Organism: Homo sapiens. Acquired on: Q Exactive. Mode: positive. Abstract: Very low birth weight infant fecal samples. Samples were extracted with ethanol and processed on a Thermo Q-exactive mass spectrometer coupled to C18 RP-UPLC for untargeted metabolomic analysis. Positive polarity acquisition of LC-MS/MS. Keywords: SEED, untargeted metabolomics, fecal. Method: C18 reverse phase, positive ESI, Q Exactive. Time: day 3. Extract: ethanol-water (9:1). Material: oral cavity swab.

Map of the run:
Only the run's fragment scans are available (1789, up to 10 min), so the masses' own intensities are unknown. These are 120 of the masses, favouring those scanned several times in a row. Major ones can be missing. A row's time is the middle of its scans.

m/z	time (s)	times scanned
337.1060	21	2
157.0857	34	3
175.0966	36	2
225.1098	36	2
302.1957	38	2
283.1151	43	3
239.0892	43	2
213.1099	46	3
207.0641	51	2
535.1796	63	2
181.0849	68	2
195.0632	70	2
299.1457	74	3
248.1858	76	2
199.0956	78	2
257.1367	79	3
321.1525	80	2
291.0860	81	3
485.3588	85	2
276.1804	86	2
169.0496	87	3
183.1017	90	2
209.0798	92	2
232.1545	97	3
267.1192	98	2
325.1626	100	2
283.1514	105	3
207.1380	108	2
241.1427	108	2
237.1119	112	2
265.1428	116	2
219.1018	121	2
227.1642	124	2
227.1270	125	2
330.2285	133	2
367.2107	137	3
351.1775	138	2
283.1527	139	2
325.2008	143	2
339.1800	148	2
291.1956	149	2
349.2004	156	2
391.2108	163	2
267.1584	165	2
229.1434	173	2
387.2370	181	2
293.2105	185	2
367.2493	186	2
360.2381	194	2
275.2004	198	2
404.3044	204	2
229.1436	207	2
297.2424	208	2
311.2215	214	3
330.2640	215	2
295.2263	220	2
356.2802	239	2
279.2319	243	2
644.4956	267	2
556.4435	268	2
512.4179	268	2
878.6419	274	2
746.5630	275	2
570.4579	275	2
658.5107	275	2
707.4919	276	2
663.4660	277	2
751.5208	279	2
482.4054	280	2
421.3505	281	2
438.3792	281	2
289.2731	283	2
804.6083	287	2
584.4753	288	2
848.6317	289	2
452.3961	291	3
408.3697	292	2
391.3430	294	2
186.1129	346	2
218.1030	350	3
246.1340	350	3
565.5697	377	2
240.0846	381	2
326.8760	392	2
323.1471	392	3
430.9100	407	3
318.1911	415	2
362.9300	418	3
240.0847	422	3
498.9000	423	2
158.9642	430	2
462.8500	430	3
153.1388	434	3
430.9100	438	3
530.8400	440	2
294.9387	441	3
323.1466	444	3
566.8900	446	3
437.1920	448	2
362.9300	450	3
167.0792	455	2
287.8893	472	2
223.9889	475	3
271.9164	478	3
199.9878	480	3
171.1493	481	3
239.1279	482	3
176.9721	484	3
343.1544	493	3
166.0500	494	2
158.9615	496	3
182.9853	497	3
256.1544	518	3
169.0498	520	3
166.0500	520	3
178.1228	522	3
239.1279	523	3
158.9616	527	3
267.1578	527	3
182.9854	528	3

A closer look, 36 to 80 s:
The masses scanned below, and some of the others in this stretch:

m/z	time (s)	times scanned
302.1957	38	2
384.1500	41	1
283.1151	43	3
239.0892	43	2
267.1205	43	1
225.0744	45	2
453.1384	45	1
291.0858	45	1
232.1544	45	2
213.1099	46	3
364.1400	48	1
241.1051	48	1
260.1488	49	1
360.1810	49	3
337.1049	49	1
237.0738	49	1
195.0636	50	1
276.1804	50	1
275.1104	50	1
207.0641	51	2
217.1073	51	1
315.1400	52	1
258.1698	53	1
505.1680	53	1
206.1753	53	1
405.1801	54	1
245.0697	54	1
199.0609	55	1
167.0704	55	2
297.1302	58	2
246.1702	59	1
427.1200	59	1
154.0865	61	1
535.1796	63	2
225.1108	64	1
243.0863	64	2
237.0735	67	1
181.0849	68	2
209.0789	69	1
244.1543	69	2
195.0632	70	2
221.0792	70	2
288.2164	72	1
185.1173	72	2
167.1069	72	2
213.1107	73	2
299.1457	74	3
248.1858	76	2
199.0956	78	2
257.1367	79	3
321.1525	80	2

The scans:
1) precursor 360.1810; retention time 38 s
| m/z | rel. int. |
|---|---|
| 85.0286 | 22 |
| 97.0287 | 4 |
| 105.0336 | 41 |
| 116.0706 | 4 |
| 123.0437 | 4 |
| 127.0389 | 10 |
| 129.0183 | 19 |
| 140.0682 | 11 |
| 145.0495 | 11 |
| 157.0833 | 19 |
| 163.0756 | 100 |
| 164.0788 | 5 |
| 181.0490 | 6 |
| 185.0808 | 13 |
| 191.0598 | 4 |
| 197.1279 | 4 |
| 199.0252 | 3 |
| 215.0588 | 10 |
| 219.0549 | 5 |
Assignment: C20H26NO5+; most likely C20H22O5 as [M+NH4]+. No structure assigned. Estimated probability 0.87.
Peak assignments: 185.0808 = C9H13O4+ | 181.0490 = C9H9O4+ | 163.0756 = C10H11O2+ | 145.0495 = C6H9O4+ | 129.0183 = C5H5O4+ | 127.0389 = C6H7O3+ | 105.0336 = C7H5O+ | 97.0287 = C5H5O2+ | 85.0286 = C4H5O2+

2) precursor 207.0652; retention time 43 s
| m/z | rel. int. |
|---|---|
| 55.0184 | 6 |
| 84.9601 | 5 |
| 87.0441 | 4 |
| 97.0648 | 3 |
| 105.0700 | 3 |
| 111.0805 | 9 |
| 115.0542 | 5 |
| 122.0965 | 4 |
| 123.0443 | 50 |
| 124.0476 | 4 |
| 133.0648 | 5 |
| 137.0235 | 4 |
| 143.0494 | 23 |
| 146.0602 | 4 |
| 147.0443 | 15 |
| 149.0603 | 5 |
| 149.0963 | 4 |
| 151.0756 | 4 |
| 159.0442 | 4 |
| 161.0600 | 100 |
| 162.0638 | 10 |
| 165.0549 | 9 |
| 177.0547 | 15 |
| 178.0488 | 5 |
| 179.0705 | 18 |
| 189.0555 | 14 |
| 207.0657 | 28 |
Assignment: The ion is C11H11O4+. Estimated probability 1.00.
Peak assignments: 207.0657 = C11H11O4+ precursor | 189.0555 = C11H9O3+ (H2O lost) | 179.0705 = C10H11O3+ (CO lost) | 177.0547 = C10H9O3+ (CH2O lost) | 165.0549 = C9H9O3+ (C2H2O lost) | 161.0600 = C10H9O2+ (CH2O2 lost) | 151.0756 = C9H11O2+ (C2O2 lost) | 149.0603 = C9H9O2+ (C2H2O2 lost) | 147.0443 = C9H7O2+ (C2H4O2 lost) | 143.0494 = C10H7O+ (CH2O2 + H2O lost) | 137.0235 = C7H5O3+ (C4H6O lost) | 133.0648 = C9H9O+ (C2H2O3 lost) | 123.0443 = C7H7O2+ (C4H4O2 lost) | 115.0542 = C9H7+ (C2H4O4 lost) | 55.0184 = C3H3O+

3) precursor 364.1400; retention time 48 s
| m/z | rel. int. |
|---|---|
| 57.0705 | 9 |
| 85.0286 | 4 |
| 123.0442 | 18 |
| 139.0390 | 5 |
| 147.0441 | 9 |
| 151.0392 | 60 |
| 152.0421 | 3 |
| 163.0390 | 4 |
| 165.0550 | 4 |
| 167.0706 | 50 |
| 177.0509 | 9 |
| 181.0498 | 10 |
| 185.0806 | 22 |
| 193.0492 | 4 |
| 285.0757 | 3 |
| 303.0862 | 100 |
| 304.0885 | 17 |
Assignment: Tentative composition C18H22NO7+. Estimated probability 0.53.
Peak assignments: 303.0862 = C16H15O6+ (C2H7NO lost) | 185.0806 = C9H13O4+ | 181.0498 = C9H9O4+ | 167.0706 = C9H11O3+ | 151.0392 = C8H7O3+ | 147.0441 = C9H7O2+ | 139.0390 = C7H7O3+ | 123.0442 = C7H7O2+ | 85.0286 = C4H5O2+ | 57.0705 = C4H9+

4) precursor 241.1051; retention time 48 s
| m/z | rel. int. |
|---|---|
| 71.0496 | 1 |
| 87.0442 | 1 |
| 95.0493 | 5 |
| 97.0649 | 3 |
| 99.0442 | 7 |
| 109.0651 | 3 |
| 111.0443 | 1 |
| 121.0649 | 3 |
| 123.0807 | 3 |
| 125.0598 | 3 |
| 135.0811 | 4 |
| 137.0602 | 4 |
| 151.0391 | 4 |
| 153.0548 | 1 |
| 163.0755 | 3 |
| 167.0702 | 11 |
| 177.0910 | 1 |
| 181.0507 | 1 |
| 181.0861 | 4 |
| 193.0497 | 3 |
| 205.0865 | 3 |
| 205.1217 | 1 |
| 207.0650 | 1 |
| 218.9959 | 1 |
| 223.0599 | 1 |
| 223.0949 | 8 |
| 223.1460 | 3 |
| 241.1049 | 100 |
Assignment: Tentative composition C10H18NaO5+. This ion alone may not settle the call. Estimated probability 0.90.
Peak assignments: 241.1049 = C10H18NaO5+ precursor | 223.0949 = C10H16NaO4+ (H2O lost) | 181.0861 = C10H13O3+ | 167.0702 = C9H11O3+ | 163.0755 = C10H11O2+ | 153.0548 = C8H9O3+ | 137.0602 = C8H9O2+ | 135.0811 = C9H11O+ | 125.0598 = C7H9O2+ | 121.0649 = C8H9O+ | 111.0443 = C6H7O2+ | 109.0651 = C7H9O+ | 99.0442 = C5H7O2+ | 97.0649 = C6H9O+ | 95.0493 = C6H7O+ | 87.0442 = C4H7O2+ | 71.0496 = C4H7O+

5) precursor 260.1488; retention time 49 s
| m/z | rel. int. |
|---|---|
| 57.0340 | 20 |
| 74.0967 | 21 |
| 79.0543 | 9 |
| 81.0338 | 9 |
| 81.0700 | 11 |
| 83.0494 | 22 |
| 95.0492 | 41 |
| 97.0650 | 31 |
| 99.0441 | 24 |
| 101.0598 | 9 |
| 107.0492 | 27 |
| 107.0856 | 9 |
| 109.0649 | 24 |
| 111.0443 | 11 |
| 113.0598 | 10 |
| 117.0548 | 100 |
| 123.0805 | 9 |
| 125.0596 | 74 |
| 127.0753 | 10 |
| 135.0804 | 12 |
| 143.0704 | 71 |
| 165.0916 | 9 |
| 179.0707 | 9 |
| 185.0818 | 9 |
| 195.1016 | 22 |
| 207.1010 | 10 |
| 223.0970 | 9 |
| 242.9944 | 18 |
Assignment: Tentative composition C12H22NO5+. Estimated probability 0.83.
Peak assignments: 207.1010 = C12H15O3+ (2 H2O + NH3 lost) | 195.1016 = C11H15O3+ | 185.0818 = C9H13O4+ (C3H9NO lost) | 179.0707 = C10H11O3+ | 165.0916 = C10H13O2+ | 143.0704 = C7H11O3+ | 135.0804 = C9H11O+ | 127.0753 = C7H11O2+ | 125.0596 = C7H9O2+ | 117.0548 = C5H9O3+ | 113.0598 = C6H9O2+ | 111.0443 = C6H7O2+ | 109.0649 = C7H9O+ | 107.0856 = C8H11+ | 107.0492 = C7H7O+ | 101.0598 = C5H9O2+ | 99.0441 = C5H7O2+ | 97.0650 = C6H9O+ | 95.0492 = C6H7O+ | 83.0494 = C5H7O+ | 81.0700 = C6H9+ | 81.0338 = C5H5O+ | 79.0543 = C6H7+ | 57.0340 = C3H5O+

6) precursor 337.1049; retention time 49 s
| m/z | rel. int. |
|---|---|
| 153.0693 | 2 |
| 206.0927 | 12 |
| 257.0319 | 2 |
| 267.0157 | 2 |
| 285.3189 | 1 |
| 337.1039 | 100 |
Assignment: Tentative composition C18H18NaO5+. This scan alone may not settle the call.

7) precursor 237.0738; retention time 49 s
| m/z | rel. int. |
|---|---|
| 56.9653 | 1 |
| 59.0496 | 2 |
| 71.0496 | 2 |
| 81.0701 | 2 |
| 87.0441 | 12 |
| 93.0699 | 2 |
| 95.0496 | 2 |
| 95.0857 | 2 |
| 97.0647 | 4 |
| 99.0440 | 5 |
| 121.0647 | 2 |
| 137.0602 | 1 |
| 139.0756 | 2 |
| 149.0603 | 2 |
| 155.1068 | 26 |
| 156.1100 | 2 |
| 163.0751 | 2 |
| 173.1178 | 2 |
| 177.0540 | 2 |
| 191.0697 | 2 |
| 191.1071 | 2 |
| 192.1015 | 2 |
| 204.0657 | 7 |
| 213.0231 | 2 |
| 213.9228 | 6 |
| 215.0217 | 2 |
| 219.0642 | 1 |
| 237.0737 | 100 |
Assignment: Tentative composition C10H14NaO5+. This scan alone may not settle the call.

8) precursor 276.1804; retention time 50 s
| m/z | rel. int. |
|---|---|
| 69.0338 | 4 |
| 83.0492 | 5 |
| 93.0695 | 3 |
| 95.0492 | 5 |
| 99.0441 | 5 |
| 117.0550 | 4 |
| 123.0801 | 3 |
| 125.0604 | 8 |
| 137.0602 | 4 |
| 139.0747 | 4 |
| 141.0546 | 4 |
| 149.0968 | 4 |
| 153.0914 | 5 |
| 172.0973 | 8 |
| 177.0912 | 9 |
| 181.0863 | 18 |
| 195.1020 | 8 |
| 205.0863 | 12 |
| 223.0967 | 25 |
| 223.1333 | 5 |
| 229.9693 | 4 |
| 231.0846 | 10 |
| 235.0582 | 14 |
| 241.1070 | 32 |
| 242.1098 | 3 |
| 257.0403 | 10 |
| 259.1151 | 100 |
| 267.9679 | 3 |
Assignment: The ion is C13H26NO5+. This ion alone may not settle the call. Much of the strong signal is not assigned to this ion.

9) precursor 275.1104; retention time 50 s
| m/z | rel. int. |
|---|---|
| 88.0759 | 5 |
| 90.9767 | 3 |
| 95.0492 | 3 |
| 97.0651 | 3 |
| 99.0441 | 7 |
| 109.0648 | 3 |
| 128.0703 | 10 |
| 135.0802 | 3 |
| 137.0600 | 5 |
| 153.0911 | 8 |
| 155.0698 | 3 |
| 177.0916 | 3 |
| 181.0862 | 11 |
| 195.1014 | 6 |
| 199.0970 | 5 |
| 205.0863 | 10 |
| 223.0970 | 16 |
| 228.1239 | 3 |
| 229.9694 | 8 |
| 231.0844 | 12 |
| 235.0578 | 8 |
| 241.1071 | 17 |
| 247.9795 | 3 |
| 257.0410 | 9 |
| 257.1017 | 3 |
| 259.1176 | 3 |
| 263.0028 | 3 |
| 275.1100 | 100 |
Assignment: Likely calcium adduct ion: CaC10H23N2O2S+. Estimated probability 0.52.

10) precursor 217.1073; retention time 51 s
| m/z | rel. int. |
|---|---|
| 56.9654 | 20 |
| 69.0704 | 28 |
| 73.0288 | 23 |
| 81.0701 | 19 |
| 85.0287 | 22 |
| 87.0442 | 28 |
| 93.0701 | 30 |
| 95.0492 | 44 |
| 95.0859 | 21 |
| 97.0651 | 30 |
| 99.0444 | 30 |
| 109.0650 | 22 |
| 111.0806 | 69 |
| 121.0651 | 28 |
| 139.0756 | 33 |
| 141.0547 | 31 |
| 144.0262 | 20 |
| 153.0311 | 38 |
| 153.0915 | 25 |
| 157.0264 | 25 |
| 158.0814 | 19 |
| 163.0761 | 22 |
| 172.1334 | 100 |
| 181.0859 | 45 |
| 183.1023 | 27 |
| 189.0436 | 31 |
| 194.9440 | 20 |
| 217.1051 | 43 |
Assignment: Tentative composition C10H17O5+. This scan alone may not settle the call. Estimated probability 0.77.
Peak assignments: 217.1051 = C10H17O5+ precursor | 181.0859 = C10H13O3+ (2 H2O lost) | 163.0761 = C10H11O2+ (3 H2O lost) | 153.0915 = C9H13O2+ (CH2O2 + H2O lost) | 141.0547 = C7H9O3+ (C3H8O2 lost) | 139.0756 = C8H11O2+ (C2H6O3 lost) | 121.0651 = C8H9O+ | 111.0806 = C7H11O+ | 109.0650 = C7H9O+ | 99.0444 = C5H7O2+ | 97.0651 = C6H9O+ | 95.0859 = C7H11+ | 95.0492 = C6H7O+ | 93.0701 = C7H9+ | 87.0442 = C4H7O2+ | 85.0287 = C4H5O2+ | 81.0701 = C6H9+ | 73.0288 = C3H5O2+ | 69.0704 = C5H9+

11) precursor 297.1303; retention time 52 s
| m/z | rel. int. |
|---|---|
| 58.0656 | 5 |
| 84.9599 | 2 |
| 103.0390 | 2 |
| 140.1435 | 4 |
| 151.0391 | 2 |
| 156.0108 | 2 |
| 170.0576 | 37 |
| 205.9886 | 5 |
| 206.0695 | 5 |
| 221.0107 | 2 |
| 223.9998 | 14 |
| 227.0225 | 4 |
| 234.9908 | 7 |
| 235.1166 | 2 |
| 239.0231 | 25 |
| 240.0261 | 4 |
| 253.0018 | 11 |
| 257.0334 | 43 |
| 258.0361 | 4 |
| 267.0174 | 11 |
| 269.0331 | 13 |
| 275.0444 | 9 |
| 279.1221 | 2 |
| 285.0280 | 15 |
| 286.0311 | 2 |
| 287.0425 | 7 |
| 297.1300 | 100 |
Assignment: Small ions: 58.0656 C3H8N+. No confident formula. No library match.

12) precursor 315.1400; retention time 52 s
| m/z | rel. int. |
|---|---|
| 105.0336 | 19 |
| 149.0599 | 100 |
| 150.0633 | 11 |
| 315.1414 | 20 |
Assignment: Tentative formulas, best first: C10H23N2O9+, score 0.11. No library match.

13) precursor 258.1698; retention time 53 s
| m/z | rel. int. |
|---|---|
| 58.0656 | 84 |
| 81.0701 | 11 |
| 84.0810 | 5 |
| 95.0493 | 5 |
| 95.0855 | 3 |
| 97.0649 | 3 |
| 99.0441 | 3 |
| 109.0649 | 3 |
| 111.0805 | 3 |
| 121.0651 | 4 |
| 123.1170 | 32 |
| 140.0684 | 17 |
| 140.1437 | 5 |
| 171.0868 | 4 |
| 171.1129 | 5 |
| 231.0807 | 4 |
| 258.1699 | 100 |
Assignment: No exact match. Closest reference: 2,2,6,6-Tetramethyl-4-piperidinyl methacrylate, C=C(C)C(=O)OC1CC(C)(C)NC(C)(C)C1 ([M+H]+ 226.1802), shifted by +31.9898 (+O2). Ion C13H24NO4+, neutral C13H23NO4. The link is tentative.
Peak assignments: 258.1699 = C13H24NO4+ precursor | 140.1437 = C9H18N+ | 123.1170 = C9H15+ | 99.0441 = C5H7O2+ | 95.0855 = C7H11+ | 84.0810 = C5H10N+ | 81.0701 = C6H9+ | 58.0656 = C3H8N+

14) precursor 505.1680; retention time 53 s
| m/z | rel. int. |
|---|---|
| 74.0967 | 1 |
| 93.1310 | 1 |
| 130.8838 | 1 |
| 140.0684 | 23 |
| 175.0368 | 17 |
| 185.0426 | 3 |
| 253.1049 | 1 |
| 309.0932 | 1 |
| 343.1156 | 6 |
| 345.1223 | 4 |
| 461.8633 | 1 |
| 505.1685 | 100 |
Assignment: Tentative composition C23H30NaO11+.

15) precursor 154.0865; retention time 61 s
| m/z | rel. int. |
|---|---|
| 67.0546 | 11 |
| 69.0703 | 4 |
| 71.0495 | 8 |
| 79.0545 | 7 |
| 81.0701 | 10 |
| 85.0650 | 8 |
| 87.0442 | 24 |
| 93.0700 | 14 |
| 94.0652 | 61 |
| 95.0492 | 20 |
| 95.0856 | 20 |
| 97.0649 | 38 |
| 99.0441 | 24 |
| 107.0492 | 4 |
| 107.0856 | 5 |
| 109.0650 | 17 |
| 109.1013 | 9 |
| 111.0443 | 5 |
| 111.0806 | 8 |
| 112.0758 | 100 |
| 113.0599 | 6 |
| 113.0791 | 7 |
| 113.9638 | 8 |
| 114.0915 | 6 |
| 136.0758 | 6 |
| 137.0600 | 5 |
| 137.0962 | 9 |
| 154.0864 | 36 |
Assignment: The ion is C8H12NO2+. Estimated probability 0.99.
Peak assignments: 154.0864 = C8H12NO2+ precursor | 137.0600 = C8H9O2+ (NH3 lost) | 136.0758 = C8H10NO+ (H2O lost) | 113.0599 = C6H9O2+ (C2H3N lost) | 112.0758 = C6H10NO+ (C2H2O lost) | 111.0806 = C7H11O+ (HNCO lost) | 111.0443 = C6H7O2+ (C2H5N lost) | 109.0650 = C7H9O+ (CH3NO lost) | 107.0492 = C7H7O+ (CH5NO lost) | 99.0441 = C5H7O2+ (C3H5N lost) | 97.0649 = C6H9O+ (C2H3NO lost) | 95.0856 = C7H11+ (CHNO2 lost) | 95.0492 = C6H7O+ (C2H5NO lost) | 94.0652 = C6H8N+ (C2H4O2 lost) | 93.0700 = C7H9+ (CH3NO2 lost) | 87.0442 = C4H7O2+ (C4H5N lost) | 85.0650 = C5H9O+ (C3H3NO lost) | 81.0701 = C6H9+ (C2H3NO2 lost) | 79.0545 = C6H7+ (C2H5NO2 lost) | 71.0495 = C4H7O+ (C4H5NO lost) | 69.0703 = C5H9+ (C3H3NO2 lost) | 67.0546 = C5H7+ (C3H5NO2 lost)

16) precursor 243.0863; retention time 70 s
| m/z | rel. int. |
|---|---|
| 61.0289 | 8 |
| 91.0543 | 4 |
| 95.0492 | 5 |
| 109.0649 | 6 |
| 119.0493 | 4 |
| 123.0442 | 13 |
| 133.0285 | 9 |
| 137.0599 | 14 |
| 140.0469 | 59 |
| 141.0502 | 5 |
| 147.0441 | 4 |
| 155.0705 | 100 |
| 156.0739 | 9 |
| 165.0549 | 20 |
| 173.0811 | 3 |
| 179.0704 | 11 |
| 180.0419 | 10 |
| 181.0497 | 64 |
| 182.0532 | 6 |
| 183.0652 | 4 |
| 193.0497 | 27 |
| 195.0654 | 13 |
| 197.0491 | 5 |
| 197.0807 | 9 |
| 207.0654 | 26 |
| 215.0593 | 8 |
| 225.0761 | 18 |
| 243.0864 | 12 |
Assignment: C11H15O6+; most likely C11H14O6 as [M+H]+. No structure assigned. Estimated probability 1.00. Class: Organooxygen compounds.
Chance of each structure for C11H14O6 [M+H]+: 2,3-dihydroxy-1-(4-hydroxy-3,5-dimethoxyphenyl)propan-1-one, COc1cc(C(=O)C(O)CO)cc(OC)c1O: 48% | methyl 2-hydroxy-2-(4-hydroxy-3,5-dimethoxyphenyl)acetate, COC(=O)C(O)c1cc(OC)c(O)c(OC)c1: 4% | not listed: 48%
Peak assignments: 243.0864 = C11H15O6+ precursor | 225.0761 = C11H13O5+ (H2O lost) | 207.0654 = C11H11O4+ (2 H2O lost) | 197.0807 = C10H13O4+ (CH2O2 lost) | 195.0654 = C10H11O4+ (CH4O2 lost) | 193.0497 = C10H9O4+ | 181.0497 = C9H9O4+ (C2H6O2 lost) | 180.0419 = C9H8O4+• | 179.0704 = C10H11O3+ (CH2O2 + H2O lost) | 165.0549 = C9H9O3+ (C2H6O3 lost) | 155.0705 = C8H11O3+ (C3H4O3 lost) | 140.0469 = C7H8O3+• | 137.0599 = C8H9O2+ | 133.0285 = C8H5O2+ | 123.0442 = C7H7O2+ | 109.0649 = C7H9O+ | 95.0492 = C6H7O+ | 91.0543 = C7H7+ | 61.0289 = C2H5O2+

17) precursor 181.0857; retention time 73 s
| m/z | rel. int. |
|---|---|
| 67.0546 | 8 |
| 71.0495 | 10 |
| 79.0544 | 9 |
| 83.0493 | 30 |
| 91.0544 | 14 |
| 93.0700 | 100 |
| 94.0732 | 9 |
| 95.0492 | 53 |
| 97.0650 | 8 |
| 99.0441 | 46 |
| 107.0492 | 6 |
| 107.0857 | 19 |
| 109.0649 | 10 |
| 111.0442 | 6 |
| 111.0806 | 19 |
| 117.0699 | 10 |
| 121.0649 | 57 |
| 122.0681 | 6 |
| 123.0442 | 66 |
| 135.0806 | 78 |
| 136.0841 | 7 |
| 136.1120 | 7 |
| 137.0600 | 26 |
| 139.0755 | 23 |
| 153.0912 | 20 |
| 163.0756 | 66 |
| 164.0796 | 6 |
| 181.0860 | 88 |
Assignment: The ion is C10H13O3+. Estimated probability 1.00.
Peak assignments: 181.0860 = C10H13O3+ precursor | 163.0756 = C10H11O2+ (H2O lost) | 153.0912 = C9H13O2+ (CO lost) | 139.0755 = C8H11O2+ (C2H2O lost) | 137.0600 = C8H9O2+ (C2H4O lost) | 135.0806 = C9H11O+ (CH2O2 lost) | 123.0442 = C7H7O2+ (C3H6O lost) | 121.0649 = C8H9O+ (C2H4O2 lost) | 117.0699 = C9H9+ (CH2O2 + H2O lost) | 111.0806 = C7H11O+ (C3H2O2 lost) | 111.0442 = C6H7O2+ (C4H6O lost) | 109.0649 = C7H9O+ (C3H4O2 lost) | 107.0857 = C8H11+ (C2H2O3 lost) | 107.0492 = C7H7O+ (C3H6O2 lost) | 99.0441 = C5H7O2+ (C5H6O lost) | 97.0650 = C6H9O+ (C4H4O2 lost) | 95.0492 = C6H7O+ (C4H6O2 lost) | 93.0700 = C7H9+ (C3H4O3 lost) | 91.0544 = C7H7+ (C3H6O3 lost) | 83.0493 = C5H7O+ (C5H6O2 lost) | 79.0544 = C6H7+ | 71.0495 = C4H7O+ | 67.0546 = C5H7+

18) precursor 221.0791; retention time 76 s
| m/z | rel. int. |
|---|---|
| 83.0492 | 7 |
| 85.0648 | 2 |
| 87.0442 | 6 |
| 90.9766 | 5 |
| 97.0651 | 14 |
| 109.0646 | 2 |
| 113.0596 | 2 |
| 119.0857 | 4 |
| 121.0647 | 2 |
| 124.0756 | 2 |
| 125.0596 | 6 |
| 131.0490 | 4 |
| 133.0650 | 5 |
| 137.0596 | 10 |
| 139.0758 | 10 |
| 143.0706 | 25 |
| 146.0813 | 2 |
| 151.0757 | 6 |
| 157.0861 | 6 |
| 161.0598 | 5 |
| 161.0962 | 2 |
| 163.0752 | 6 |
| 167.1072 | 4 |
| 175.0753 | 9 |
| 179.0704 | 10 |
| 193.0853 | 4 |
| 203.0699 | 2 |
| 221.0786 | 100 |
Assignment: Tentative composition C10H14NaO4+. Estimated probability 0.61.
Chance of each structure for C10H14O4 [M+Na]+: 3,4-diacetylhexane-2,5-dione, CC(=O)C(C(C)=O)C(C(C)=O)C(C)=O: 10% | not listed: 90%
Peak assignments: 221.0786 = C10H14NaO4+ precursor | 179.0704 = C10H11O3+ | 163.0752 = C10H11O2+ | 161.0598 = C10H9O2+ | 157.0861 = C8H13O3+ (C2HNaO lost) | 151.0757 = C9H11O2+ (CH3NaO2 lost) | 143.0706 = C7H11O3+ (C3H3NaO lost) | 139.0758 = C8H11O2+ (C2H3NaO2 lost) | 137.0596 = C8H9O2+ (C2H5NaO2 lost) | 133.0650 = C9H9O+ | 131.0490 = C9H7O+ | 125.0596 = C7H9O2+ (C3H5NaO2 lost) | 121.0647 = C8H9O+ | 119.0857 = C9H11+ | 113.0596 = C6H9O2+ | 109.0646 = C7H9O+ | 97.0651 = C6H9O+ | 87.0442 = C4H7O2+ | 85.0648 = C5H9O+ | 83.0492 = C5H7O+

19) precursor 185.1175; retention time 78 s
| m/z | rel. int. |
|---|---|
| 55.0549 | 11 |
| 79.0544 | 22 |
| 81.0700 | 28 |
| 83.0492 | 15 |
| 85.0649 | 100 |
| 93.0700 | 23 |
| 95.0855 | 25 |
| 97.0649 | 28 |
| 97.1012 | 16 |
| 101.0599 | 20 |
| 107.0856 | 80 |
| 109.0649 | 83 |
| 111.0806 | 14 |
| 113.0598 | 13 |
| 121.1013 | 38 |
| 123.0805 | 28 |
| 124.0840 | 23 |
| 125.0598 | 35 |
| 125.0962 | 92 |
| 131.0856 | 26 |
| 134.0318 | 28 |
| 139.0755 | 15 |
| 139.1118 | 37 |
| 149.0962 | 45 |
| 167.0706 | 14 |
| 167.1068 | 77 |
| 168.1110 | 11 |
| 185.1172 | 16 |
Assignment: Level 3: related to the [M+H]+ ion of 6-[(2Z)-pent-2-en-1-yl]oxan-2-one, CCC=CCC1CCCC(=O)O1, with +O (+15.9949 Da). That gives C10H16O3 ([M+H]+). Treat the relationship as a lead only.
Peak assignments: 185.1172 = C10H17O3+ precursor | 167.1068 = C10H15O2+ (H2O lost) | 149.0962 = C10H13O+ (2 H2O lost) | 139.1118 = C9H15O+ (CH2O2 lost) | 139.0755 = C8H11O2+ (C2H6O lost) | 125.0962 = C8H13O+ (C2H4O2 lost) | 125.0598 = C7H9O2+ (C3H8O lost) | 113.0598 = C6H9O2+ (C4H8O lost) | 111.0806 = C7H11O+ (C3H6O2 lost) | 109.0649 = C7H9O+ (C3H8O2 lost) | 107.0856 = C8H11+ (C2H6O3 lost) | 101.0599 = C5H9O2+ (C5H8O lost) | 97.1012 = C7H13+ (C3H4O3 lost) | 97.0649 = C6H9O+ (C4H8O2 lost) | 95.0855 = C7H11+ (C3H6O3 lost) | 93.0700 = C7H9+ (C3H8O3 lost) | 85.0649 = C5H9O+ | 83.0492 = C5H7O+ | 81.0700 = C6H9+ | 79.0544 = C6H7+ | 55.0549 = C4H7+

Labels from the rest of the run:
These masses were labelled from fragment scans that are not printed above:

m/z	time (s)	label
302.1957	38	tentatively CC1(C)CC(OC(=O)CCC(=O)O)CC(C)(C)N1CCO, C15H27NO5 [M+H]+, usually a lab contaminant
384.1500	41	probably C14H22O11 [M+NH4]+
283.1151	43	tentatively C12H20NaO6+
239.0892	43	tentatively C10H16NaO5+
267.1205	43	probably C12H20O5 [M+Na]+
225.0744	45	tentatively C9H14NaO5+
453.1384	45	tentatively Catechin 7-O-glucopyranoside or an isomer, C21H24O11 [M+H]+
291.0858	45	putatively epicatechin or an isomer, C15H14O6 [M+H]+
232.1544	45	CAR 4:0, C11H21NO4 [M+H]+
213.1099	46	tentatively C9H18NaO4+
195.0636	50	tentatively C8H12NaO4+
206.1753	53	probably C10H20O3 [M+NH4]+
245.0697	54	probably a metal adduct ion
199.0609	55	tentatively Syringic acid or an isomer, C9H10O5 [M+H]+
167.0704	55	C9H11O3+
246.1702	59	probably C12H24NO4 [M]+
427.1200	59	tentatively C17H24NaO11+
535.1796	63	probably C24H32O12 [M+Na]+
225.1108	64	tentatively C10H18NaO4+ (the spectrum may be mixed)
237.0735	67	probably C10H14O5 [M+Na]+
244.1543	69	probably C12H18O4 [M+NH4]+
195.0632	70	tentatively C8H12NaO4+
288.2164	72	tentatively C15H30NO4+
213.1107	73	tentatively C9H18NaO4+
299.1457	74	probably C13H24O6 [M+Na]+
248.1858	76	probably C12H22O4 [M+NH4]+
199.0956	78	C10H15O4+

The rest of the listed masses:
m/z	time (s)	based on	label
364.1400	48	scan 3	tentatively C18H22NO7+
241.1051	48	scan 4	tentatively C10H18NaO5+
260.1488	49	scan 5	tentatively C12H22NO5+
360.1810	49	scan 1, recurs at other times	probably C20H22O5 [M+NH4]+ (perhaps background, or a peak's tail)
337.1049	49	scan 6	tentatively C18H18NaO5+
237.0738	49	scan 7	tentatively C10H14NaO5+
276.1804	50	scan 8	probably C13H26NO5+ (the spectrum may be mixed)
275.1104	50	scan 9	probably a calcium adduct ion
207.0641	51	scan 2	C11H11O4+
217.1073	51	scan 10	tentatively C10H17O5+
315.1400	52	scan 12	unknown
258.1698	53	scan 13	probably C13H23NO4 [M+H]+
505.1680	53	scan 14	tentatively C23H30NaO11+
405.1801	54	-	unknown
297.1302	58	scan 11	unknown
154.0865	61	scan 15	C8H12NO2+
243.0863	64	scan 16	probably C11H14O6 [M+H]+
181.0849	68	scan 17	C10H13O3+
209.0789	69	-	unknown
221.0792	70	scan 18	tentatively C10H14NaO4+
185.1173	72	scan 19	probably C10H16O3 [M+H]+
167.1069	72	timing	probably [M+H-H2O]+ of the molecule that gives 185.1173 (C10H16O3)
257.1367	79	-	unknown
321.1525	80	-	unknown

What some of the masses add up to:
- At 72 s, 2 masses probably come from one molecule, C10H16O3: 185.1173 [M+H]+ and 167.1069 [M+H-H2O]+.